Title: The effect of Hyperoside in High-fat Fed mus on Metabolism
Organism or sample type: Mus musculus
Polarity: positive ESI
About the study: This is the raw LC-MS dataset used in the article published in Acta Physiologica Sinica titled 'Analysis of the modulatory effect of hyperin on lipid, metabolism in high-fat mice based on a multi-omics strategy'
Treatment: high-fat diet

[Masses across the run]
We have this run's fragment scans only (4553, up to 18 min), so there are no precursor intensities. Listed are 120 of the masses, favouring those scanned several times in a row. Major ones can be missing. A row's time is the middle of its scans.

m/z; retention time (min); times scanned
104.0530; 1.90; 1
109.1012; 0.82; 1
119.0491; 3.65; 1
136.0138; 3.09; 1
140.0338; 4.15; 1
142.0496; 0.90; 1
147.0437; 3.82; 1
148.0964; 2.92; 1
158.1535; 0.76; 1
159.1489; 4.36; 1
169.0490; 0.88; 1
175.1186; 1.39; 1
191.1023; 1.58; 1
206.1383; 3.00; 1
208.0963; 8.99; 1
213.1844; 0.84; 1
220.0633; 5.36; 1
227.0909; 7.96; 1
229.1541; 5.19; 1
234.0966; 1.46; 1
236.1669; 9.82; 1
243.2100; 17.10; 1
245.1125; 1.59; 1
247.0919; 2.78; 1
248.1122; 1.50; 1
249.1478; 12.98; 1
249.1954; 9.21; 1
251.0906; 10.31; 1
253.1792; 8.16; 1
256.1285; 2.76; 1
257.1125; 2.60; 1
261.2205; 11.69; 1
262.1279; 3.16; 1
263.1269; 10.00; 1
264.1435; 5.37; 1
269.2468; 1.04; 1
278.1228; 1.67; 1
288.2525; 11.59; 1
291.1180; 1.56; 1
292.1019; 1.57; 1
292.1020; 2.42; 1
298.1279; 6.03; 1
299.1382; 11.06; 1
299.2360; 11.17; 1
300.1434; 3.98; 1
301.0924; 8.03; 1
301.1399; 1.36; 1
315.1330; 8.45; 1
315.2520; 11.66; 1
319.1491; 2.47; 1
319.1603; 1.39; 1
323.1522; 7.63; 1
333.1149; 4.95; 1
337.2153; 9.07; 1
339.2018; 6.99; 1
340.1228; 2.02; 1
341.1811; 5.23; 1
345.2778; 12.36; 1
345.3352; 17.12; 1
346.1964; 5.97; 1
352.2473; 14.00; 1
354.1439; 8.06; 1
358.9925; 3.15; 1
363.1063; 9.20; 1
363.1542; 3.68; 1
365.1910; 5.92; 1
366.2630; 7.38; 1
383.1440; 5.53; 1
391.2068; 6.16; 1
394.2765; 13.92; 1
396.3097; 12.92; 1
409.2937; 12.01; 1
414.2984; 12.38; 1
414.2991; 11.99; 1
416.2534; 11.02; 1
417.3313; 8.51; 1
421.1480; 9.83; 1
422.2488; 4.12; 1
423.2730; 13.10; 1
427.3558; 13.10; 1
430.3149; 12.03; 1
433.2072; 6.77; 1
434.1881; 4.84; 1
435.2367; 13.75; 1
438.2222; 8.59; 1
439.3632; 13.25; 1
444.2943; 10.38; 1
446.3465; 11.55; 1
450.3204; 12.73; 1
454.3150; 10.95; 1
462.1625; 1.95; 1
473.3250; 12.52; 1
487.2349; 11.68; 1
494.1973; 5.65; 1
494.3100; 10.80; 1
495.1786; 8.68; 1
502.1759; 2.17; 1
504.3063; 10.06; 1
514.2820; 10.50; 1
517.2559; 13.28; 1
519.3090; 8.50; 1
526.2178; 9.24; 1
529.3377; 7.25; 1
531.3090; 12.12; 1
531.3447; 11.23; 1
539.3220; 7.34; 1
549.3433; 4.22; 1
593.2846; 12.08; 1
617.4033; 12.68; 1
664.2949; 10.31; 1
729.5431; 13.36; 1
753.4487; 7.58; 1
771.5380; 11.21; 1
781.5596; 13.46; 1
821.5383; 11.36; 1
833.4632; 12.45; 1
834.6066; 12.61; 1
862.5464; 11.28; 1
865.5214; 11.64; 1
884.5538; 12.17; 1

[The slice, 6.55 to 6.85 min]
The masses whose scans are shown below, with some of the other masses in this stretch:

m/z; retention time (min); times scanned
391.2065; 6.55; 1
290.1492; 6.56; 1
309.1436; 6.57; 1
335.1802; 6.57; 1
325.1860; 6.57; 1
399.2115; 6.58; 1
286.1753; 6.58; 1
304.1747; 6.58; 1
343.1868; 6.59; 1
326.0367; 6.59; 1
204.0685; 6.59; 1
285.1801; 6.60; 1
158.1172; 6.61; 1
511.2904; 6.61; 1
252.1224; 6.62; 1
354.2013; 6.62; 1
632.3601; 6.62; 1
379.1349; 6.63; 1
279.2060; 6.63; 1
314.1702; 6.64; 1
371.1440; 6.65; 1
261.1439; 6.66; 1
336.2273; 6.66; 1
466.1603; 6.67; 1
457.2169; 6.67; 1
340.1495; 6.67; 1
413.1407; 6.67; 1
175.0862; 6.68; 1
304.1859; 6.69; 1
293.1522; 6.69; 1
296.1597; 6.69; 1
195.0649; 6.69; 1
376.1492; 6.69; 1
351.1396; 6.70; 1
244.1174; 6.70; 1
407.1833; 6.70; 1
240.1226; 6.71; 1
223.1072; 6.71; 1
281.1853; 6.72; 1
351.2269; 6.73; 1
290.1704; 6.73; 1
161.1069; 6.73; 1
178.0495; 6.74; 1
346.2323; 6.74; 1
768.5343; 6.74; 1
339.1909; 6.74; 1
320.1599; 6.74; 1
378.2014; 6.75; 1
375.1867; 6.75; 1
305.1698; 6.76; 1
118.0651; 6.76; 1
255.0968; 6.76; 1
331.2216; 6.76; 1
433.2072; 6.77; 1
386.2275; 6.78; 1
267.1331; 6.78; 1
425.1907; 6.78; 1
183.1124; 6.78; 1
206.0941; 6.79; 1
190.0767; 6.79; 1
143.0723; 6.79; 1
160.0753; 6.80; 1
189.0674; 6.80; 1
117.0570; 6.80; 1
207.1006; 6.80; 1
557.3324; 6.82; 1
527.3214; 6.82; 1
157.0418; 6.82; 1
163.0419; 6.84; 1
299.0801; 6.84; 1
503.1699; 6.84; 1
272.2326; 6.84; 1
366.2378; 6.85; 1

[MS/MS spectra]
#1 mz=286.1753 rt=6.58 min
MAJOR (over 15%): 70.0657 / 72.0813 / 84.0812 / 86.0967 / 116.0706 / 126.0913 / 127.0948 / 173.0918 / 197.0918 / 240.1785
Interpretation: Likely formula C13H23N3O4 ([M+H]+, ion C13H24N3O4+).
Annotated peaks:
- 70.0657 C4H8N+
- 72.0813 C4H10N+
- 84.0812 C5H10N+
- 86.0967 C5H12N+
- 116.0706 C5H10NO2+
- 126.0913 C7H12NO+
- 173.0918 C7H13N2O3+
- 197.0918 C9H13N2O3+
Candidates for C13H23N3O4 [M+H]+, with the chance of each:
- CC(C)CC(N)C(=O)NCC(=O)N1CCCC1C(=O)O, p=0.09
- Ile-Gly-Pro, CCC(C)C(N)C(=O)NCC(=O)N1CCCC1C(=O)O, p=0.06
- none of these, p=0.85

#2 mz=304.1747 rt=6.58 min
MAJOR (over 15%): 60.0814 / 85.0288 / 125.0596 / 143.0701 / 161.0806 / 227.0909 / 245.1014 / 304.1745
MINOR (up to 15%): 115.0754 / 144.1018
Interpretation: CAR 7:1;O2, C14H25NO6, [M+H]+; acylcarnitine by its class-specific fragments.
Annotated peaks:
- 60.0814 C3H10N+
- 85.0288 C4H5O2+
- 115.0754 C6H11O2+
- 125.0596 C7H9O2+
- 143.0701 C7H11O3+
- 144.1018 C7H14NO2+
- 161.0806 C7H13O4+
- 227.0909 C11H15O5+
- 245.1014 C11H17O6+
- 304.1745 C14H26NO6+ (precursor)

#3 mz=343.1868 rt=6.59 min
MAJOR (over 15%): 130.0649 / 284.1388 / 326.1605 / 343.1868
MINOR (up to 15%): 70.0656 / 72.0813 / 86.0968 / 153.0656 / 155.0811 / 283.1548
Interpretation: Tentatively NC(N)=NCCCC1NC(=O)C(Cc2c[nH]c3ccccc23)NC1=O or a related isomer (C17H22N6O2, [M+H]+). Likely class: Indoles and derivatives.
Annotated peaks:
- 70.0656 C4H8N+
- 72.0813 C4H10N+
- 86.0968 C5H12N+
- 130.0649 C9H8N+
- 153.0656 C7H9N2O2+
- 155.0811 C7H11N2O2+
- 283.1548 C16H19N4O+
- 284.1388 C16H18N3O2+
- 326.1605 C17H20N5O2+
- 343.1868 C17H23N6O2+ (precursor)

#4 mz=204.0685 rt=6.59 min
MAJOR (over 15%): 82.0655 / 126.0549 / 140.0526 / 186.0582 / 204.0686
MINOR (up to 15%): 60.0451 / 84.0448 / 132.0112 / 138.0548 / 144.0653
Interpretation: Composition C8H14NO3S+; not identified further. Likely class: Carboxylic acids and derivatives.
Annotated peaks:
- 60.0451 C2H6NO+
- 82.0655 C5H8N+
- 84.0448 C4H6NO+
- 126.0549 C6H8NO2+
- 132.0112 C4H6NO2S+
- 138.0548 C7H8NO2+
- 140.0526 C7H10NS+
- 144.0653 C6H10NO3+
- 186.0582 C8H12NO2S+
- 204.0686 C8H14NO3S+ (precursor)

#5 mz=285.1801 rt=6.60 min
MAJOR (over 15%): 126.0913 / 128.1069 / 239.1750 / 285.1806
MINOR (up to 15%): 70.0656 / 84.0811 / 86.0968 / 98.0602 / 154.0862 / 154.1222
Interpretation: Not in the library, but it fragments like Pro-ile (CCC(C)C(NC(=O)C1CCCN1)C(=O)O) offset by +56.0262 = +C3H4O. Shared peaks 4, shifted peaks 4. So [M+H]+ of C14H24N2O4. The link is tentative.
Annotated peaks:
- 70.0656 C4H8N+
- 84.0811 C5H10N+
- 86.0968 C5H12N+
- 126.0913 C7H12NO+
- 128.1069 C7H14NO+
- 239.1750 C13H23N2O2+
- 285.1806 C14H25N2O4+ (precursor)

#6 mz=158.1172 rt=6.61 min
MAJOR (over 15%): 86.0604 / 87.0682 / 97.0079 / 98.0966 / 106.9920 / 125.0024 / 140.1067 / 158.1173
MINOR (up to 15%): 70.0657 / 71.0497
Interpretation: Likely formula C8H15NO2 ([M+H]+, ion C8H16NO2+).
Annotated peaks:
- 70.0657 C4H8N+
- 71.0497 C4H7O+
- 86.0604 C4H8NO+
- 98.0966 C6H12N+
- 140.1067 C8H14NO+
- 158.1173 C8H16NO2+ (precursor)

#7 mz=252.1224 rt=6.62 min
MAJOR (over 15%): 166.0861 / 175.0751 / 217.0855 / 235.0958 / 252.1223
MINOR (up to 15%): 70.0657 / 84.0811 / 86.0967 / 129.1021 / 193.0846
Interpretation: Composition C13H18NO4+; not identified further.
Annotated peaks:
- 70.0657 C4H8N+
- 84.0811 C5H10N+
- 86.0967 C5H12N+
- 166.0861 C9H12NO2+
- 175.0751 C11H11O2+
- 217.0855 C13H13O3+
- 235.0958 C13H15O4+
- 252.1223 C13H18NO4+ (precursor)

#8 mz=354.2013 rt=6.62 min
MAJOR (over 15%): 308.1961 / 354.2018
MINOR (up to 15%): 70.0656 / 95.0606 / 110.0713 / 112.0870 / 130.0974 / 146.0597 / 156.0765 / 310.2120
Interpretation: Level 3: related to the [M+H]+ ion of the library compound, CCCCCCCCC(=O)NC(Cc1c[nH]cn1)C(=O)O, with +C2H2O2 (+58.0055 Da). (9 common, 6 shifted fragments) Formula C17H27N3O5, [M+H]+. The formula is firmer than the structure.
Annotated peaks:
- 70.0656 C4H8N+
- 95.0606 C5H7N2+
- 110.0713 C5H8N3+
- 112.0870 C5H10N3+
- 156.0765 C6H10N3O2+
- 308.1961 C16H26N3O3+
- 310.2120 C16H28N3O3+
- 354.2018 C17H28N3O5+ (precursor)

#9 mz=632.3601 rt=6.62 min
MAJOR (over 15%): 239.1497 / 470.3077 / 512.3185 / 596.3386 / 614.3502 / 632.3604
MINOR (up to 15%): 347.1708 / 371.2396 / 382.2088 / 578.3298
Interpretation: Precursor loses H2O to 614.3502, 3 H2O to 578.3298, C6H10O5 to 470.3077.

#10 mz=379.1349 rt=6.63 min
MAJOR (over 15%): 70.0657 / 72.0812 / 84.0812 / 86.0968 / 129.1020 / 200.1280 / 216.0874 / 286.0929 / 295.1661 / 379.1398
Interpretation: By mass alone: 129.1020 C6H13N2O+, 86.0968 C5H12N+, 84.0812 C5H10N+, 72.0812 C4H10N+.

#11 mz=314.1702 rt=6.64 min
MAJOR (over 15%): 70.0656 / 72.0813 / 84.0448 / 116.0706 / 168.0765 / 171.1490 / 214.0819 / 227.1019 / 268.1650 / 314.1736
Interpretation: Precursor loses CH2O2 to 268.1650. By mass alone: 171.1490 C9H19N2O+, 168.0765 C7H10N3O2+, 116.0706 C5H10NO2+, 84.0448 C4H6NO+.

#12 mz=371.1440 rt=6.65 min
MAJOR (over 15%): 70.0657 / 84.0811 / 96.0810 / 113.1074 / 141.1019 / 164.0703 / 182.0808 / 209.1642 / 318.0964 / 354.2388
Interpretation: Ion formula probably C16H23N2O8+.
Annotated peaks:
- 70.0657 C4H8N+
- 84.0811 C5H10N+
- 96.0810 C6H10N+
- 113.1074 C6H13N2+
- 141.1019 C7H13N2O+
- 164.0703 C9H10NO2+
- 182.0808 C9H12NO3+
- 209.1642 C12H21N2O+
- 318.0964 C16H16NO6+

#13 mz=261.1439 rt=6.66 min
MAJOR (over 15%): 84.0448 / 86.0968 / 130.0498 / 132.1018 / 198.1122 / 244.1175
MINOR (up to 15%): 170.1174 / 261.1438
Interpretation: Putatively gamma-Glutamylleucine (C11H20N2O5, [M+H]+): CC(C)CC(NC(=O)CCC(N)C(=O)O)C(=O)O Regioisomers cannot be ruled out by MS2. Compound class: Carboxylic acids and derivatives.
Annotated peaks:
- 84.0448 C4H6NO+
- 86.0968 C5H12N+
- 130.0498 C5H8NO3+
- 132.1018 C6H14NO2+
- 170.1174 C9H16NO2+
- 198.1122 C10H16NO3+
- 244.1175 C11H18NO5+
- 261.1438 C11H21N2O5+ (precursor)

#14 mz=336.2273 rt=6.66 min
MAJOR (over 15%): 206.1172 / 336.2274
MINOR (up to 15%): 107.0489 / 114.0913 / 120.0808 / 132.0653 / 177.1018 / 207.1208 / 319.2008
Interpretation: Likely formula C18H29N3O3 ([M+H]+, ion C18H30N3O3+). Likely class: Phenols.
Annotated peaks:
- 114.0913 C6H12NO+
- 120.0808 C8H10N+
- 132.0653 C5H10NO3+
- 177.1018 C10H13N2O+
- 206.1172 C12H16NO2+
- 319.2008 C18H27N2O3+
- 336.2274 C18H30N3O3+ (precursor)
Candidates for C18H29N3O3 [M+H]+, with the chance of each:
- CC(=O)NCCCCNCCCNC(=O)CCc1ccc(O)cc1 (in silico), p=0.22
- none of these, p=0.78

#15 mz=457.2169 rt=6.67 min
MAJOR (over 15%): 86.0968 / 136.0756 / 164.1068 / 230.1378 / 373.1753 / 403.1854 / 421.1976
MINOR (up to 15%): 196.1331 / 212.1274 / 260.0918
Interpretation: Likely formula C21H32N2O9 ([M+H]+, ion C21H33N2O9+). Likely class: Carboxylic acids and derivatives.
Annotated peaks:
- 86.0968 C5H12N+
- 136.0756 C8H10NO+
- 164.1068 C10H14NO+
- 196.1331 C11H18NO2+
- 212.1274 C11H18NO3+
- 230.1378 C11H20NO4+
- 373.1753 C20H25N2O5+
- 403.1854 C21H27N2O6+
- 421.1976 C21H29N2O7+

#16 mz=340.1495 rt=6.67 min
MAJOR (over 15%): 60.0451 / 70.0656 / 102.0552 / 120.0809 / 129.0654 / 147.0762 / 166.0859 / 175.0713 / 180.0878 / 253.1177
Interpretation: Composition C15H22N3O6+; not identified further. Likely class: Polypeptides.
Annotated peaks:
- 60.0451 C2H6NO+
- 70.0656 C4H8N+
- 102.0552 C4H8NO2+
- 120.0809 C8H10N+
- 129.0654 C5H9N2O2+
- 147.0762 C5H11N2O3+
- 166.0859 C9H12NO2+
- 175.0713 C6H11N2O4+
- 253.1177 C12H17N2O4+

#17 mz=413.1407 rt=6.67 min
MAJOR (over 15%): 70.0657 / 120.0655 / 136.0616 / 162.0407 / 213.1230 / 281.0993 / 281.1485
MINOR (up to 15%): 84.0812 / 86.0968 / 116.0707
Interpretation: [M+H]+ of C15H20N6O8, probably N6-Threonylcarbamoyladenosine, CC(O)C(NC(=O)Nc1ncnc2c1ncn2C1OC(CO)C(O)C1O)C(=O)O. Likely class: Purine nucleosides.
Annotated peaks:
- 70.0657 C4H8N+
- 116.0707 C5H10NO2+
- 120.0655 C4H10NO3+ (piece *NC(C(=O)O)C(C)O)
- 136.0616 C5H6N5+ protonated adenine
- 162.0407 C6H4N5O+
- 213.1230 C10H17N2O3+
- 281.0993 C10H13N6O4+ (piece *n1cnc2c(NC(=O)NC(C(=O)O)C(C)O)ncnc21)
Candidates for C15H20N6O8 [M+H]+, with the chance of each:
- N6-Threonylcarbamoyladenosine, CC(O)C(NC(=O)Nc1ncnc2c1ncn2C1OC(CO)C(O)C1O)C(=O)O, p=0.73
- none of these, p=0.27

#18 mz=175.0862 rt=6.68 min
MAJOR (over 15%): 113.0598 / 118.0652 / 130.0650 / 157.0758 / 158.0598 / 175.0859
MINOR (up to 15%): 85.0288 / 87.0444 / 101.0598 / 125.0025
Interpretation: Likely formula C10H10N2O ([M+H]+, ion C10H11N2O+).
Annotated peaks:
- 118.0652 C8H8N+
- 130.0650 C9H8N+
- 157.0758 C10H9N2+
- 158.0598 C10H8NO+
- 175.0859 C10H11N2O+ (precursor)
Candidates for C10H10N2O [M+H]+, with the chance of each:
- 2-amino-1-(1H-indol-3-yl)ethanone, NCC(=O)c1c[nH]c2ccccc12, p=0.33
- none of these, p=0.67

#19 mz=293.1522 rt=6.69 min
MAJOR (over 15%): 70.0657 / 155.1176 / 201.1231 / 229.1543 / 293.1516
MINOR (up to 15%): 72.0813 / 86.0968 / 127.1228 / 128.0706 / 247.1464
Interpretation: By mass alone: 155.1176 C8H15N2O+, 128.0706 C6H10NO2+, 127.1228 C7H15N2+, 86.0968 C5H12N+.

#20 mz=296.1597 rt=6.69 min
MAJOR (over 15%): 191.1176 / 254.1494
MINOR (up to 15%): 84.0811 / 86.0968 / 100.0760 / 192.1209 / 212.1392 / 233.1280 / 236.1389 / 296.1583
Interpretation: Ion formula probably C14H22N3O4+.
Annotated peaks:
- 100.0760 C5H10NO+
- 191.1176 C11H15N2O+
- 236.1389 C12H18N3O2+
- 254.1494 C12H20N3O3+
- 296.1583 C14H22N3O4+ (precursor)

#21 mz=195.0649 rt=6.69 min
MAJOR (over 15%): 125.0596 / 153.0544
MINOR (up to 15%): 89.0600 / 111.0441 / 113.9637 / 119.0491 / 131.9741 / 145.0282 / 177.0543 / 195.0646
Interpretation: Composition C10H11O4+; not identified further.
Annotated peaks:
- 111.0441 C6H7O2+
- 119.0491 C8H7O+
- 125.0596 C7H9O2+
- 153.0544 C8H9O3+
- 177.0543 C10H9O3+
- 195.0646 C10H11O4+ (precursor)

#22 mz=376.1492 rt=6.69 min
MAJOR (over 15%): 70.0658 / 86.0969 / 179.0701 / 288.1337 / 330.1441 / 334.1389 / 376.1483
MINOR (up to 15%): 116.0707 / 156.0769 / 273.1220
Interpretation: Likely formula C18H21N3O6 ([M+H]+, ion C18H22N3O6+). Likely class: Carboxylic acids and derivatives.
Annotated peaks:
- 70.0658 C4H8N+
- 86.0969 C5H12N+
- 116.0707 C5H10NO2+
- 156.0769 C6H10N3O2+
- 179.0701 C10H11O3+
- 288.1337 C15H18N3O3+
- 330.1441 C17H20N3O4+
- 334.1389 C16H20N3O5+
- 376.1483 C18H22N3O6+ (precursor)

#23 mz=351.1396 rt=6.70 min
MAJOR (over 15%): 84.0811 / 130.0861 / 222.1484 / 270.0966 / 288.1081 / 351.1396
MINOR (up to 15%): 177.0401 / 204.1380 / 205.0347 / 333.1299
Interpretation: Ranked ion formulas (unconfirmed): C14H27N2O4S2+ 0.30. By mass alone: 130.0861 C6H12NO2+, 84.0811 C5H10N+.

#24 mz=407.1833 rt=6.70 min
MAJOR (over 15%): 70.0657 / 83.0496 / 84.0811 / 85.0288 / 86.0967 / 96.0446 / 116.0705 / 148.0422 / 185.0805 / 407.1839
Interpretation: Ranked ion formulas (unconfirmed): C17H31N2O7S+ 0.41. By mass alone: 116.0705 C5H10NO2+, 96.0446 C5H6NO+, 86.0967 C5H12N+, 85.0288 C4H5O2+, 84.0811 C5H10N+, 83.0496 C5H7O+.

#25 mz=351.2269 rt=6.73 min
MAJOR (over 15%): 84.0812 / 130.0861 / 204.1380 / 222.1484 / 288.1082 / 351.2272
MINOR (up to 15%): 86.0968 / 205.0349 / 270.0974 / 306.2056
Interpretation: Ranked ion formulas (unconfirmed): C19H31N2O4+ 0.69. Top candidate: [M+H]+ of C19H30N2O4. If C19H31N2O4+: assigned product ions: 306.2056 C18H28NO3+, 222.1484 C13H20NO2+, 204.1380 C13H18NO+, 130.0861 C6H12NO2+, 84.0812 C5H10N+.

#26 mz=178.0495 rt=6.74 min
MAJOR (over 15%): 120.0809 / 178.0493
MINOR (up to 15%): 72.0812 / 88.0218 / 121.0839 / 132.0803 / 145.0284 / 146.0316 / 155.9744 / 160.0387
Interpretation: Ion formula probably C9H8NO3+.

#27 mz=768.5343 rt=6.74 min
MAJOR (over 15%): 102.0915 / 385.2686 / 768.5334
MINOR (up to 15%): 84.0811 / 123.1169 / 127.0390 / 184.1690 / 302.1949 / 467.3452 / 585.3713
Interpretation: By mass alone: 123.1169 C9H15+, 102.0915 C5H12NO+.

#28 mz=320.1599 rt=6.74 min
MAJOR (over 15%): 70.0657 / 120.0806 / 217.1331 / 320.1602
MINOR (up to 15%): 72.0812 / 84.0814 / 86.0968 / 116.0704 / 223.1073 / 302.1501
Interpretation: [M+H]+ of C16H21N3O4; probably Pro-Phe-Gly, O=C(O)CNC(=O)C(Cc1ccccc1)NC(=O)C1CCCN1 or a near isomer. Likely class: Polypeptides.
Annotated peaks:
- 70.0657 C4H8N+
- 72.0812 C4H10N+
- 84.0814 C5H10N+
- 86.0968 C5H12N+
- 116.0704 C5H10NO2+
- 120.0806 C8H10N+
- 217.1331 C13H17N2O+
- 223.1073 C11H15N2O3+
- 302.1501 C16H20N3O3+
- 320.1602 C16H22N3O4+ (precursor)

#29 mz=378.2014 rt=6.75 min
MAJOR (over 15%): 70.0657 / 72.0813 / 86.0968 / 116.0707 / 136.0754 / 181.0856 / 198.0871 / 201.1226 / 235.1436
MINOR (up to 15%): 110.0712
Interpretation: By mass alone: 136.0754 C8H10NO+, 116.0707 C5H10NO2+, 110.0712 C5H8N3+, 86.0968 C5H12N+.

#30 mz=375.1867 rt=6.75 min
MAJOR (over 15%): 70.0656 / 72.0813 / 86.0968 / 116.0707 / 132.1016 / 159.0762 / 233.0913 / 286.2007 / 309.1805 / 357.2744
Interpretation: By mass alone: 159.0762 C6H11N2O3+, 132.1016 C6H14NO2+, 116.0707 C5H10NO2+, 86.0968 C5H12N+.

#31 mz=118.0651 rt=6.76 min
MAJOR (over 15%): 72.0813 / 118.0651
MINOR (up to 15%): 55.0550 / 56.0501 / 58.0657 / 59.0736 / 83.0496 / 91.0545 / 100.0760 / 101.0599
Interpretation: Composition C8H8N+; not identified further. May be an in-source fragment.

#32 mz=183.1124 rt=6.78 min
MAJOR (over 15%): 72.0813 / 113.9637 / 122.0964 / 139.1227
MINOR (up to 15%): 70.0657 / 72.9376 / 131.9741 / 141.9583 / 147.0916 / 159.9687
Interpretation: Ion formula probably C9H15N2O2+. The call may need more than this one scan.
Annotated peaks:
- 72.0813 C4H10N+
- 122.0964 C8H12N+
- 139.1227 C8H15N2+
- 147.0916 C9H11N2+
Candidates for C9H14N2O2 [M+H]+, with the chance of each:
- AR-R17779, O=C1NCC2(CN3CCC2CC3)O1, p=0.30
- none of these, p=0.70

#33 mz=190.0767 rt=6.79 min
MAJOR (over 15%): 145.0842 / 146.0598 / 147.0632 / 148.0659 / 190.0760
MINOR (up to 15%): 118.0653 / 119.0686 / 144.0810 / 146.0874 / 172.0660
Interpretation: Reads as siloxane background ion.

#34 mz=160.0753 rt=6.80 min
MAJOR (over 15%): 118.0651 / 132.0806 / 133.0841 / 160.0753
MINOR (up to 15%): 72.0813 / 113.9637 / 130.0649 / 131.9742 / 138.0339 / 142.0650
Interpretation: [M+H]+ of C10H9NO, probably Indole-3-acetaldehyde, O=CCc1c[nH]c2ccccc12. Likely class: Indoles and derivatives.
Annotated peaks:
- 118.0651 C8H8N+
- 130.0649 C9H8N+ indolylmethyl (quinolinium)
- 132.0806 C9H10N+
- 142.0650 C10H8N+
- 160.0753 C10H10NO+ (precursor)
Candidates for C10H9NO [M+H]+, with the chance of each:
- Indole-3-acetaldehyde, O=CCc1c[nH]c2ccccc12, p=0.77
- none of these, p=0.23

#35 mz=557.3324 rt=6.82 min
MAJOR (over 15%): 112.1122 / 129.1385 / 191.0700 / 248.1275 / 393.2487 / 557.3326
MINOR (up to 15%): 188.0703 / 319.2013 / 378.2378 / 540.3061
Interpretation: Ion formula probably C30H45N4O6+.
Annotated peaks:
- 112.1122 C7H14N+
- 129.1385 C7H17N2+
- 188.0703 C11H10NO2+
- 191.0700 C11H11O3+
- 248.1275 C14H18NO3+
- 319.2013 C18H27N2O3+
- 378.2378 C20H32N3O4+
- 393.2487 C20H33N4O4+
- 540.3061 C30H42N3O6+
- 557.3326 C30H45N4O6+ (precursor)

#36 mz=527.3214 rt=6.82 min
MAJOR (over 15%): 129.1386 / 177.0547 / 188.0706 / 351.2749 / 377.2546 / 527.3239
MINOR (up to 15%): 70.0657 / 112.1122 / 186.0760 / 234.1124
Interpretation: Likely formula C29H42N4O5 ([M+H]+, ion C29H43N4O5+).
Annotated peaks:
- 70.0657 C4H8N+
- 112.1122 C7H14N+
- 129.1386 C7H17N2+
- 177.0547 C10H9O3+
- 186.0760 C8H12NO4+
- 188.0706 C11H10NO2+
- 234.1124 C13H16NO3+
- 351.2749 C19H35N4O2+
- 377.2546 C20H33N4O3+
- 527.3239 C29H43N4O5+ (precursor)

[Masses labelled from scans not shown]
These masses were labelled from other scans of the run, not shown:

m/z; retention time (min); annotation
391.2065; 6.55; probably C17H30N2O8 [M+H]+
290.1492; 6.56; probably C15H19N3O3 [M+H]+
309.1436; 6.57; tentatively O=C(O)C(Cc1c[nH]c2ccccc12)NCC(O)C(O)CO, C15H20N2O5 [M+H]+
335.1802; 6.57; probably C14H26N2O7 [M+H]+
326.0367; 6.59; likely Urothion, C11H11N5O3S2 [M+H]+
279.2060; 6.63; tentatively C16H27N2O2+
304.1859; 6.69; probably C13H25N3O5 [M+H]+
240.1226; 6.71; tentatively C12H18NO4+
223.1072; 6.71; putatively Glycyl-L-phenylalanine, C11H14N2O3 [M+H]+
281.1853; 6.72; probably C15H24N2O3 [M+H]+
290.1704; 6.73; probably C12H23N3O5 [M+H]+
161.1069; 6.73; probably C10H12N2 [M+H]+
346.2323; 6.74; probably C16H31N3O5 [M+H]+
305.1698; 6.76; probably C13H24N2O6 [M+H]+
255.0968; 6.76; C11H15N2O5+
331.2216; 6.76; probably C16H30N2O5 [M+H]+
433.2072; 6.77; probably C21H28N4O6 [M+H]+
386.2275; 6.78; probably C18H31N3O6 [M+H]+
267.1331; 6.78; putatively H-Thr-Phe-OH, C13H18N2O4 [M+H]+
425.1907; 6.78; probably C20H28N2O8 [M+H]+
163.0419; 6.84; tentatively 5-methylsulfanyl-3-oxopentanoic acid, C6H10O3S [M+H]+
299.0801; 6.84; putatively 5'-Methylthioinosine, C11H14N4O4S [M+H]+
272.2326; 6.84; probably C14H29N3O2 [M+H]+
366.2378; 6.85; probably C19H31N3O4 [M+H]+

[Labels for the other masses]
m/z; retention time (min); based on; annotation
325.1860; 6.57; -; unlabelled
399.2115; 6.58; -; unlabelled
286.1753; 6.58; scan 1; probably C13H23N3O4 [M+H]+
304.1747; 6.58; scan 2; CAR 7:1;O2, C14H25NO6 [M+H]+
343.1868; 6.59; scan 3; tentatively NC(N)=NCCCC1NC(=O)C(Cc2c[nH]c3ccccc23)NC1=O or an isomer, C17H22N6O2 [M+H]+
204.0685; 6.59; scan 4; C8H14NO3S+
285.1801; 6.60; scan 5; probably C14H24N2O4 [M+H]+
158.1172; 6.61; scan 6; probably C8H15NO2 [M+H]+
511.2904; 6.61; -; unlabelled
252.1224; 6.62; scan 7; C13H18NO4+
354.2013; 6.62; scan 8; probably C17H27N3O5 [M+H]+
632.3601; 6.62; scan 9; unlabelled
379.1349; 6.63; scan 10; unlabelled
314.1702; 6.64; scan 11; unlabelled
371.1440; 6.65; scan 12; tentatively C16H23N2O8+
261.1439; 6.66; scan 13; putatively gamma-Glutamylleucine or an isomer, C11H20N2O5 [M+H]+
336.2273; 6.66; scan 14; probably C18H29N3O3 [M+H]+
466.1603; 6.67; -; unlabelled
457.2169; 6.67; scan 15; probably C21H32N2O9 [M+H]+
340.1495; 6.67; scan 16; C15H22N3O6+
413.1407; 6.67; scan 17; likely N6-Threonylcarbamoyladenosine, C15H20N6O8 [M+H]+
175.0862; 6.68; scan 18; probably C10H10N2O [M+H]+
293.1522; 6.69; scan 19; unlabelled
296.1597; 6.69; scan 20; tentatively C14H22N3O4+
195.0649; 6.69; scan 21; C10H11O4+
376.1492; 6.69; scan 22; probably C18H21N3O6 [M+H]+
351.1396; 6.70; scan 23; unlabelled
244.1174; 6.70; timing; probably [M+H-NH3]+ of the molecule that gives 261.1439 (putatively gamma-Glutamylleucine or an isomer)
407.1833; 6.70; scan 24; unlabelled
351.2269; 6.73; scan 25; unlabelled
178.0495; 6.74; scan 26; tentatively C9H8NO3+
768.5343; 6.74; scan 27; unlabelled
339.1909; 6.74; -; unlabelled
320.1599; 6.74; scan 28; likely Pro-Phe-Gly or an isomer, C16H21N3O4 [M+H]+
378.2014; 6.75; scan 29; unlabelled
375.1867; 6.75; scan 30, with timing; probably [M+2Na-H]+ of the molecule that gives 331.2216 (C16H30N2O5)
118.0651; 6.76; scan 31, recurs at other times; probably C8H8N+ (perhaps background, or a peak's tail)
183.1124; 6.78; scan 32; tentatively C9H15N2O2+
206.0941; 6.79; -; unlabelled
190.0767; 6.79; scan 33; probably a siloxane background ion
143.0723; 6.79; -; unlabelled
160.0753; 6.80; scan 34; likely Indole-3-acetaldehyde, C10H9NO [M+H]+
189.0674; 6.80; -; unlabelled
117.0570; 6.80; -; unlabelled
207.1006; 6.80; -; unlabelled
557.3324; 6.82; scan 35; tentatively C30H45N4O6+
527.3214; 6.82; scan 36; probably C29H42N4O5 [M+H]+
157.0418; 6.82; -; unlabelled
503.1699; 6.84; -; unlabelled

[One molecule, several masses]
- At 6.66 min, 2 masses probably come from one molecule, putatively gamma-Glutamylleucine or an isomer (C11H20N2O5): 261.1439 [M+H]+ and 244.1174 [M+H-NH3]+.
- At 6.76 min, 2 masses probably come from one molecule, C16H30N2O5: 331.2216 [M+H]+ and 375.1867 [M+2Na-H]+.